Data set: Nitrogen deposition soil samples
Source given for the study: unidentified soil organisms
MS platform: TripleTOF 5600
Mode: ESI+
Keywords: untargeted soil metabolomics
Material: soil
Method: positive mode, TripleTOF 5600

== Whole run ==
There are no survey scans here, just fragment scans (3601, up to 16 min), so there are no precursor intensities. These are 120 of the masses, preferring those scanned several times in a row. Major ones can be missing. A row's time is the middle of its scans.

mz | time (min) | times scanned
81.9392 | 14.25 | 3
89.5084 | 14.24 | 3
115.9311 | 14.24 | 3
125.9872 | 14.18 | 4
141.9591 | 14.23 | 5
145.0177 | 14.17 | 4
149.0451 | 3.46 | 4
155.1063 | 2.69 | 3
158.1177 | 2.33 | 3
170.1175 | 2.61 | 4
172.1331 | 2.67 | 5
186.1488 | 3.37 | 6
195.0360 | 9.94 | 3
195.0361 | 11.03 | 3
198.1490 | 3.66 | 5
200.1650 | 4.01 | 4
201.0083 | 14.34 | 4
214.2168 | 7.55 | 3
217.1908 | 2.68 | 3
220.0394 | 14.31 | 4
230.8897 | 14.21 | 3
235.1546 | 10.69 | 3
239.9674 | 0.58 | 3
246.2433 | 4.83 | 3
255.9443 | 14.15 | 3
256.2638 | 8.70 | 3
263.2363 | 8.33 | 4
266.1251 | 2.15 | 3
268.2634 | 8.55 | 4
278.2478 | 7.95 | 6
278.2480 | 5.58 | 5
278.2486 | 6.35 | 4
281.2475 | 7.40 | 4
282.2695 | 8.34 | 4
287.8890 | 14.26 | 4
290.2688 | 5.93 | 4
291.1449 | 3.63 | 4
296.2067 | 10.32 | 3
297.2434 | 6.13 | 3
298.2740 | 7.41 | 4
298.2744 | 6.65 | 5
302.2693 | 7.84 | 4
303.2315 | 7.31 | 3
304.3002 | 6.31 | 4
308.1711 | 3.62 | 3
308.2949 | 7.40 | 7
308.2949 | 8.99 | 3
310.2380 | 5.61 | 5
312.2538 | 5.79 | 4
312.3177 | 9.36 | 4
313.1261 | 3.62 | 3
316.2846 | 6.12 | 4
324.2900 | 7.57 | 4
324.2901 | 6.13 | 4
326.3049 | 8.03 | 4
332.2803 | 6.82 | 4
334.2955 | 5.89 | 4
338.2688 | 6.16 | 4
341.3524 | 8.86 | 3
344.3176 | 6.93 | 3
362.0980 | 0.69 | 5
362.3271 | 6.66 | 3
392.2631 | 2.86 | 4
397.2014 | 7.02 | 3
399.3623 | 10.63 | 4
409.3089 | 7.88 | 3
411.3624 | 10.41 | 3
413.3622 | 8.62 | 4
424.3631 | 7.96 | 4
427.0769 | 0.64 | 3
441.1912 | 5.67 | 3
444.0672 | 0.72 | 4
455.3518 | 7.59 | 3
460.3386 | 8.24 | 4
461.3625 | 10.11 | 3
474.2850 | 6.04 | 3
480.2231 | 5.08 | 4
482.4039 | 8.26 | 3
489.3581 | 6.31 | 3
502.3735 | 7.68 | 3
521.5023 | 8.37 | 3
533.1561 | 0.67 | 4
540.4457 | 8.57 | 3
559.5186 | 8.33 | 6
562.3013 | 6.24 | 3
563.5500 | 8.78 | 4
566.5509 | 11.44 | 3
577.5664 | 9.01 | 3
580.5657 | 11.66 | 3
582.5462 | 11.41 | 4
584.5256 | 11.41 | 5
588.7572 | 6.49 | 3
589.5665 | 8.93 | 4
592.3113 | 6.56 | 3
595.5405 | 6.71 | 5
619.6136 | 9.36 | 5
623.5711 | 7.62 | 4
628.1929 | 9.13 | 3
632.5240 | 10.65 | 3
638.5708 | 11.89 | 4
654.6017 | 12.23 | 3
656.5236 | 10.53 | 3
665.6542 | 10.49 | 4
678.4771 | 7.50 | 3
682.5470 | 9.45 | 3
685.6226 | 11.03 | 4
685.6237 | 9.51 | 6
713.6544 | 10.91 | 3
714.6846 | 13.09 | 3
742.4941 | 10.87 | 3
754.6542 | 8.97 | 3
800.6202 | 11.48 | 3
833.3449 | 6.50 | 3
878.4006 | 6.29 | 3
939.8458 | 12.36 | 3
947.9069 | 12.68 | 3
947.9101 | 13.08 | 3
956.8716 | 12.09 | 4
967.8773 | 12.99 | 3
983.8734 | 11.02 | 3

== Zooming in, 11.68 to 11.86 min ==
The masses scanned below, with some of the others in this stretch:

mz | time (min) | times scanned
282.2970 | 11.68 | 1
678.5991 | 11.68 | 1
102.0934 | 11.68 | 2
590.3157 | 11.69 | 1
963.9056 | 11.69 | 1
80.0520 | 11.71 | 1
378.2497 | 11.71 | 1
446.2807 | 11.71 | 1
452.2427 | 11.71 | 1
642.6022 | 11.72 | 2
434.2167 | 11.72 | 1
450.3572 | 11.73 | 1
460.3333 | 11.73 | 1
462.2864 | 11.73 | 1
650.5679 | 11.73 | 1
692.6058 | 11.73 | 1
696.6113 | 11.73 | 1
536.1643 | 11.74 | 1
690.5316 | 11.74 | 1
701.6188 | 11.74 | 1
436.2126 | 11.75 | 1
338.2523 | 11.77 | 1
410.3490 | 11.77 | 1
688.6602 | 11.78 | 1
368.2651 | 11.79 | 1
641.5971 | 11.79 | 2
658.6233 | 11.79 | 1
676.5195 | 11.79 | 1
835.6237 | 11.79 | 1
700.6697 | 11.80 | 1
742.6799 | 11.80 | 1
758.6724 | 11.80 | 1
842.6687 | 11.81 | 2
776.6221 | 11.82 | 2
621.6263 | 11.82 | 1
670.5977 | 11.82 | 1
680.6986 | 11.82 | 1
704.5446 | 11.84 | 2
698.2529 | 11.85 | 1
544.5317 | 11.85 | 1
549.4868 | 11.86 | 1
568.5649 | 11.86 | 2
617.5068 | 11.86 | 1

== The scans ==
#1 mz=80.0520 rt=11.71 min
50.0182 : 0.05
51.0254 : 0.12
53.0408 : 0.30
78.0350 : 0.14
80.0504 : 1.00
Ion formula C5H6N+; adduct and structure open.

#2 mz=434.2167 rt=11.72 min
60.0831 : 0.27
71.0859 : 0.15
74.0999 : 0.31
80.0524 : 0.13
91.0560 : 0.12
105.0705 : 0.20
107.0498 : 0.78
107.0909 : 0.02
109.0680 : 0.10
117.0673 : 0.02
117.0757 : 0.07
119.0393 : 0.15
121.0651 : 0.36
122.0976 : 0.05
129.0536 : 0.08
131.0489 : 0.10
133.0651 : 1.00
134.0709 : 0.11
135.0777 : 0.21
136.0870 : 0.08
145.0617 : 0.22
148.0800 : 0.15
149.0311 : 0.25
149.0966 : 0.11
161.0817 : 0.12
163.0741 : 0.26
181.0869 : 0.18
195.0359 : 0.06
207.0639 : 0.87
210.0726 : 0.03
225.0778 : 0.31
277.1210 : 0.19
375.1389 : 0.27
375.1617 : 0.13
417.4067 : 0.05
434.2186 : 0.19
Small ions: 122.0976 C8H12N+, 105.0705 C8H9+, 71.0859 C5H11+. No confident formula. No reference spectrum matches.

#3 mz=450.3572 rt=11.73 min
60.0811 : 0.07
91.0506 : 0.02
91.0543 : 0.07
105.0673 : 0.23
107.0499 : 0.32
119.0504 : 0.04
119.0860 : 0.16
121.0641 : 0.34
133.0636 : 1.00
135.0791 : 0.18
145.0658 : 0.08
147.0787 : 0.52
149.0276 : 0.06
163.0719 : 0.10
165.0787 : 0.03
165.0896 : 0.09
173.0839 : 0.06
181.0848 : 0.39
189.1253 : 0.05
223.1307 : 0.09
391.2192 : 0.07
Small ions: 119.0860 C9H11+, 60.0811 C3H10N+. No confident formula. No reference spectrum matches.

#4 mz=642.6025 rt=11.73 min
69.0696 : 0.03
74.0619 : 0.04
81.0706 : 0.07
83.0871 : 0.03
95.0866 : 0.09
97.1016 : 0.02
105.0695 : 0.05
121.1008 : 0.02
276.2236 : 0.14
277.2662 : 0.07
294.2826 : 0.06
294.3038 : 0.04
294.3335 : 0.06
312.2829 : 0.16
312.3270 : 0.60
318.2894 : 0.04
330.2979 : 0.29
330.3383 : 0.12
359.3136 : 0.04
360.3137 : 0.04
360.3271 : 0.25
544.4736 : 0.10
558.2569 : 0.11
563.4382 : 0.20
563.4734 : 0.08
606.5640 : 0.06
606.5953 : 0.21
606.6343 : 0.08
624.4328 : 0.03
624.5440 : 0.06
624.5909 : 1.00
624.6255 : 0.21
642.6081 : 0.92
Tentatively the lipid Cer 39:0;O4 (C39H79NO5, [M+H]+).
Peaks: 642.6081 = C39H80NO5+ (precursor) | 624.5909 = C39H78NO4+ (H2O lost) | 360.3137 = C20H42NO4+ | 359.3136 = C21H43O4+ | 330.3383 = C20H44NO2+ | 312.3270 = C20H42NO+ | 294.2826 = C19H36NO+ | 105.0695 = C8H9+ | 95.0866 = C7H11+ | 81.0706 = C6H9+

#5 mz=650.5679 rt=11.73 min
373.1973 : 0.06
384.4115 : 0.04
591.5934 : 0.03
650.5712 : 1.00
Ion formula C38H77NNaO5+; adduct and structure open. This ion alone may not settle the call.

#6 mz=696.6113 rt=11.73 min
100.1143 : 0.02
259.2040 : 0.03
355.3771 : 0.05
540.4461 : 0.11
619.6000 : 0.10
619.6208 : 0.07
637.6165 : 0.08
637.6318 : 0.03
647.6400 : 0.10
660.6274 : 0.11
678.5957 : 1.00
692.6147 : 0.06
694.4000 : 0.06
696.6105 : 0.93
Likely inorganic or metal-containing ion.

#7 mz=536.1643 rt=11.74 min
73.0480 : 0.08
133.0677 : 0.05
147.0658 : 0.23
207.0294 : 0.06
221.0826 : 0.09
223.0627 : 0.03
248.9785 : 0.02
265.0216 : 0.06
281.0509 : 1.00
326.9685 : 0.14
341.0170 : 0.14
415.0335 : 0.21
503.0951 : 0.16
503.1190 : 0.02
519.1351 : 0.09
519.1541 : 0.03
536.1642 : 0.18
Likely siloxane background ion.

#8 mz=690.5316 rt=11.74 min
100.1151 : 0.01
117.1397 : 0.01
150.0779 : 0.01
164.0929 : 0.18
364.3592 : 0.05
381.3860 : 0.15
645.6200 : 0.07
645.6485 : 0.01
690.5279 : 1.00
Tentative composition C41H72NO7+. This scan alone may not settle the call.
Peaks: 690.5279 = C41H72NO7+ (precursor) | 364.3592 = C24H46NO+ | 164.0929 = C6H14NO4+ | 150.0779 = C5H12NO4+

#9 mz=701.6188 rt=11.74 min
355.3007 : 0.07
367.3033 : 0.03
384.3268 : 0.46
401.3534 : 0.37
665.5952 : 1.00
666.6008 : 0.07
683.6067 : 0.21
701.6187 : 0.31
Tentatively CCCCCCC(O)CCCCCCCCCCC(=O)NCc1cccc(CNC(=O)CCCCCCCCCCC(O)CCCCCC)c1 or a related isomer (C44H80N2O4, [M+H]+). Likely class: Fatty Acyls.
Peaks: 701.6187 = C44H81N2O4+ (precursor) | 683.6067 = C44H79N2O3+ (H2O lost) | 665.5952 = C44H77N2O2+ (2 H2O lost) | 401.3534 = C26H45N2O+ | 384.3268 = C26H42NO+ | 355.3007 = C25H39O+

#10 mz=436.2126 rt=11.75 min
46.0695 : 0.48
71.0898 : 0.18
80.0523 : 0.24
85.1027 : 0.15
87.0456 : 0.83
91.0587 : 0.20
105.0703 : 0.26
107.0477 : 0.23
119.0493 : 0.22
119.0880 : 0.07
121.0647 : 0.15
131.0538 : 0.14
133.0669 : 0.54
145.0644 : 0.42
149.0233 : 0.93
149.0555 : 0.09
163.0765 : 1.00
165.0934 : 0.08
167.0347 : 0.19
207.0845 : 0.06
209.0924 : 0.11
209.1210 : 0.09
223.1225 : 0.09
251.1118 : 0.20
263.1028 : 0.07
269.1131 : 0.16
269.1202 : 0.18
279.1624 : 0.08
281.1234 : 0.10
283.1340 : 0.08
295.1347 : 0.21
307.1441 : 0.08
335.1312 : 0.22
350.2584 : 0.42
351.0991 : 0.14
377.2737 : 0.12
Tentative composition C26H30NO5+.
Peaks: 295.1347 = C19H19O3+ | 283.1340 = C18H19O3+ | 167.0347 = C8H7O4+ | 163.0765 = C10H11O2+ | 149.0233 = C8H5O3+ | 145.0644 = C10H9O+ | 121.0647 = C8H9O+ | 119.0493 = C8H7O+ | 105.0703 = C8H9+ | 87.0456 = C4H7O2+ | 85.1027 = C6H13+

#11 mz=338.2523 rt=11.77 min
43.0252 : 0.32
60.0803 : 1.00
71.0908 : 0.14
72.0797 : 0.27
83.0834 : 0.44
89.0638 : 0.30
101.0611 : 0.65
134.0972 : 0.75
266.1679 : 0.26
Small ions: 134.0972 C9H12N+, 101.0611 C5H9O2+, 72.0797 C4H10N+, 60.0803 C3H10N+. Formula candidates: C16H36NO6+, score 0.15. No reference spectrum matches.

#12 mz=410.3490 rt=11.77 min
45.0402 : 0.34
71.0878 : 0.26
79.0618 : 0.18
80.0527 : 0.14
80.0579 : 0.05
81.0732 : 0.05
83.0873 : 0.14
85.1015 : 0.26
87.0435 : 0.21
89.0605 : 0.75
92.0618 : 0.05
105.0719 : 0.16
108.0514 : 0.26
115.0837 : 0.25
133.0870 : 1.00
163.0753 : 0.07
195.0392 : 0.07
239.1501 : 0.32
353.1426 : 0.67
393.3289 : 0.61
[M+NH4]+ of C21H44O6; probably 2-[2-[2-[2-(2-undecoxyethoxy)ethoxy]ethoxy]ethoxy]ethanol, CCCCCCCCCCCOCCOCCOCCOCCOCCO or a near isomer.

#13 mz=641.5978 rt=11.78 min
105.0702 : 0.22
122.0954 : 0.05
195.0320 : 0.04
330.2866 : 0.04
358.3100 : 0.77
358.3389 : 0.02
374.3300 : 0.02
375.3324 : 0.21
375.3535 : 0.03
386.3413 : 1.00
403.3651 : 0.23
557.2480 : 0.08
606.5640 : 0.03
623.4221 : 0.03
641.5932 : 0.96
Ion C42H77N2O2+, likely [M+H]+ of C42H76N2O2; structure open.
Peaks: 641.5932 = C42H77N2O2+ (precursor) | 386.3413 = C26H44NO+ | 358.3100 = C24H40NO+ | 122.0954 = C8H12N+ | 105.0702 = C8H9+
Candidates for C42H76N2O2 [M+H]+, with the chance of each: CCCCCCCCCCCCCCCCCC(=O)NCc1cccc(CNC(=O)CCCCCCCCCCCCCCC)c1 (in silico) (0.21) | not listed (0.79)

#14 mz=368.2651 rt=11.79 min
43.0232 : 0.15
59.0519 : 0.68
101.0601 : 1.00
Tentative composition C17H38NO7+.
Peaks: 101.0601 = C5H9O2+

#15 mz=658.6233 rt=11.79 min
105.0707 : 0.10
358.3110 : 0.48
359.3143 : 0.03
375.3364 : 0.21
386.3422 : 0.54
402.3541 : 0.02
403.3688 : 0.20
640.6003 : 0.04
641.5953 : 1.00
Elutes with scan 13, and together they fit one molecule, C42H76N2O2, as [M+H]+ there and [M+NH4]+ here. The ion is then C42H80N3O2+.
Peaks: 641.5953 = C42H77N2O2+ (NH3 lost) | 403.3688 = C26H47N2O+ | 386.3422 = C26H44NO+ | 375.3364 = C24H43N2O+ | 358.3110 = C24H40NO+ | 105.0707 = C8H9+
Candidates for C42H76N2O2 [M+NH4]+, with the chance of each: CCCCCCCCCCCCCCCCCC(=O)NCc1cccc(CNC(=O)CCCCCCCCCCCCCCC)c1 (in silico) (0.20) | not listed (0.80)

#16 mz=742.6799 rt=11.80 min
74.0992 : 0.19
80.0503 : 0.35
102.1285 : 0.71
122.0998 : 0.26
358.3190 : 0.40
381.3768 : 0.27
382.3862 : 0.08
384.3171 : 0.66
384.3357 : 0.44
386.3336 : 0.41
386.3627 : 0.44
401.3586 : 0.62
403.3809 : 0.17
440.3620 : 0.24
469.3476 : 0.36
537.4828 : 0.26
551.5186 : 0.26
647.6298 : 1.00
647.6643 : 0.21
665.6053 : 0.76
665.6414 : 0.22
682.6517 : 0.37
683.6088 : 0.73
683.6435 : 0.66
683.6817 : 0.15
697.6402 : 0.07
Neutral losses: C3H9N to 683.6088. Small ions: 102.1285 C6H16N+, 80.0503 C5H6N+. No confident formula. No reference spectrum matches.

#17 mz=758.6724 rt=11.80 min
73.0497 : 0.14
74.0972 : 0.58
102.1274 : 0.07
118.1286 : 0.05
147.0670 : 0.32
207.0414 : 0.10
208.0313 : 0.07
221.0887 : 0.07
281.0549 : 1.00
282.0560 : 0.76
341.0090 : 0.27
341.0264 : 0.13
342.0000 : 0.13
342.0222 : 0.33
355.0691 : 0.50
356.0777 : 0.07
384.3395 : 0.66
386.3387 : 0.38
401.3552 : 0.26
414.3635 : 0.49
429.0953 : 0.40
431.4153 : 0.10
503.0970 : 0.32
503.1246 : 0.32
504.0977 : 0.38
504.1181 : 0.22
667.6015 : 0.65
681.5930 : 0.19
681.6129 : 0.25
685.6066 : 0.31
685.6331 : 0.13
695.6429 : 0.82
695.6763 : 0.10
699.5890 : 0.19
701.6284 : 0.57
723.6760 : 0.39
Small ions: 102.1274 C6H16N+, 74.0972 C4H12N+. No confident formula. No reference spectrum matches.

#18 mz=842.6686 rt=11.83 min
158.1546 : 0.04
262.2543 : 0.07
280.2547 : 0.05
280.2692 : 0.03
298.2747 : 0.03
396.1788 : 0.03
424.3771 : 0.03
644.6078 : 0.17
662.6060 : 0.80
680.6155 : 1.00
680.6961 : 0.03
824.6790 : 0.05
Tentatively the lipid HexCer 42:2;O4 (C48H91NO10, [M+H]+).
Peaks: 680.6155 = C42H82NO5+ | 662.6060 = C42H80NO4+ | 262.2543 = C18H32N+ | 158.1546 = C9H20NO+

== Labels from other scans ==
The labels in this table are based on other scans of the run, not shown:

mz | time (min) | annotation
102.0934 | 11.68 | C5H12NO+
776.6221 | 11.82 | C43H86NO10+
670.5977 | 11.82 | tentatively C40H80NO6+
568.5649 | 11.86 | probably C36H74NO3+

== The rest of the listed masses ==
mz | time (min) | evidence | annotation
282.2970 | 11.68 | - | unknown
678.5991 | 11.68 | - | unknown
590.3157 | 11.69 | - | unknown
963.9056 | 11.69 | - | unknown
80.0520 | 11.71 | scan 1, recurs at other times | probably C5H6N+ (perhaps background, or a peak's tail)
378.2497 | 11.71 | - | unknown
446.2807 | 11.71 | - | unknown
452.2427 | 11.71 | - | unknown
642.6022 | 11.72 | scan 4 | tentatively Cer 39:0;O4, C39H79NO5 [M+H]+
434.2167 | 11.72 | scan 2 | unknown
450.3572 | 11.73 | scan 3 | unknown
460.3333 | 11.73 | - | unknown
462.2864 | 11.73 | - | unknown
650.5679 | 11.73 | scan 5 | probably C38H77NNaO5+
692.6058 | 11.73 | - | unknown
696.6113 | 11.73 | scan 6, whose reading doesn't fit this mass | unknown
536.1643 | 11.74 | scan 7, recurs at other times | probably a siloxane background ion (perhaps background, or a peak's tail)
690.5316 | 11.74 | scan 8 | tentatively C41H72NO7+
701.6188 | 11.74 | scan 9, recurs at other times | tentatively CCCCCCC(O)CCCCCCCCCCC(=O)NCc1cccc(CNC(=O)CCCCCCCCCCC(O)CCCCCC)c1 or an isomer, C44H80N2O4 [M+H]+, usually a lab contaminant (perhaps background, or a peak's tail)
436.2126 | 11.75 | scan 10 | tentatively C26H30NO5+
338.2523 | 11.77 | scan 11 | unknown
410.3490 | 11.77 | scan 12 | likely 2-[2-[2-[2-(2-undecoxyethoxy)ethoxy]ethoxy]ethoxy]ethanol or an isomer, C21H44O6 [M+NH4]+, usually a lab contaminant
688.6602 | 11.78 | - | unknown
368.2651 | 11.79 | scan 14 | tentatively C17H38NO7+
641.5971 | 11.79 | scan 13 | probably C42H76N2O2 [M+H]+
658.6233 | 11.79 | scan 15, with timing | probably [M+NH4]+ of the molecule that gives 641.5971 (C42H76N2O2)
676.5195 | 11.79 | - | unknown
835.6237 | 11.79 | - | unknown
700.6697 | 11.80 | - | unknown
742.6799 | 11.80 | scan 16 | unknown
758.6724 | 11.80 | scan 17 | unknown
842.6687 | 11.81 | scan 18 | tentatively HexCer 42:2;O4, C48H91NO10 [M+H]+
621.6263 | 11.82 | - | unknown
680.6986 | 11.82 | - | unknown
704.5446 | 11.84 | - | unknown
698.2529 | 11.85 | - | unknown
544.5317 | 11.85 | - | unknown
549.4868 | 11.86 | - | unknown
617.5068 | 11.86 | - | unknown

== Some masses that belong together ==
- At 11.79 min, 2 masses probably come from one molecule, C42H76N2O2: 641.5971 [M+H]+ and 658.6233 [M+NH4]+.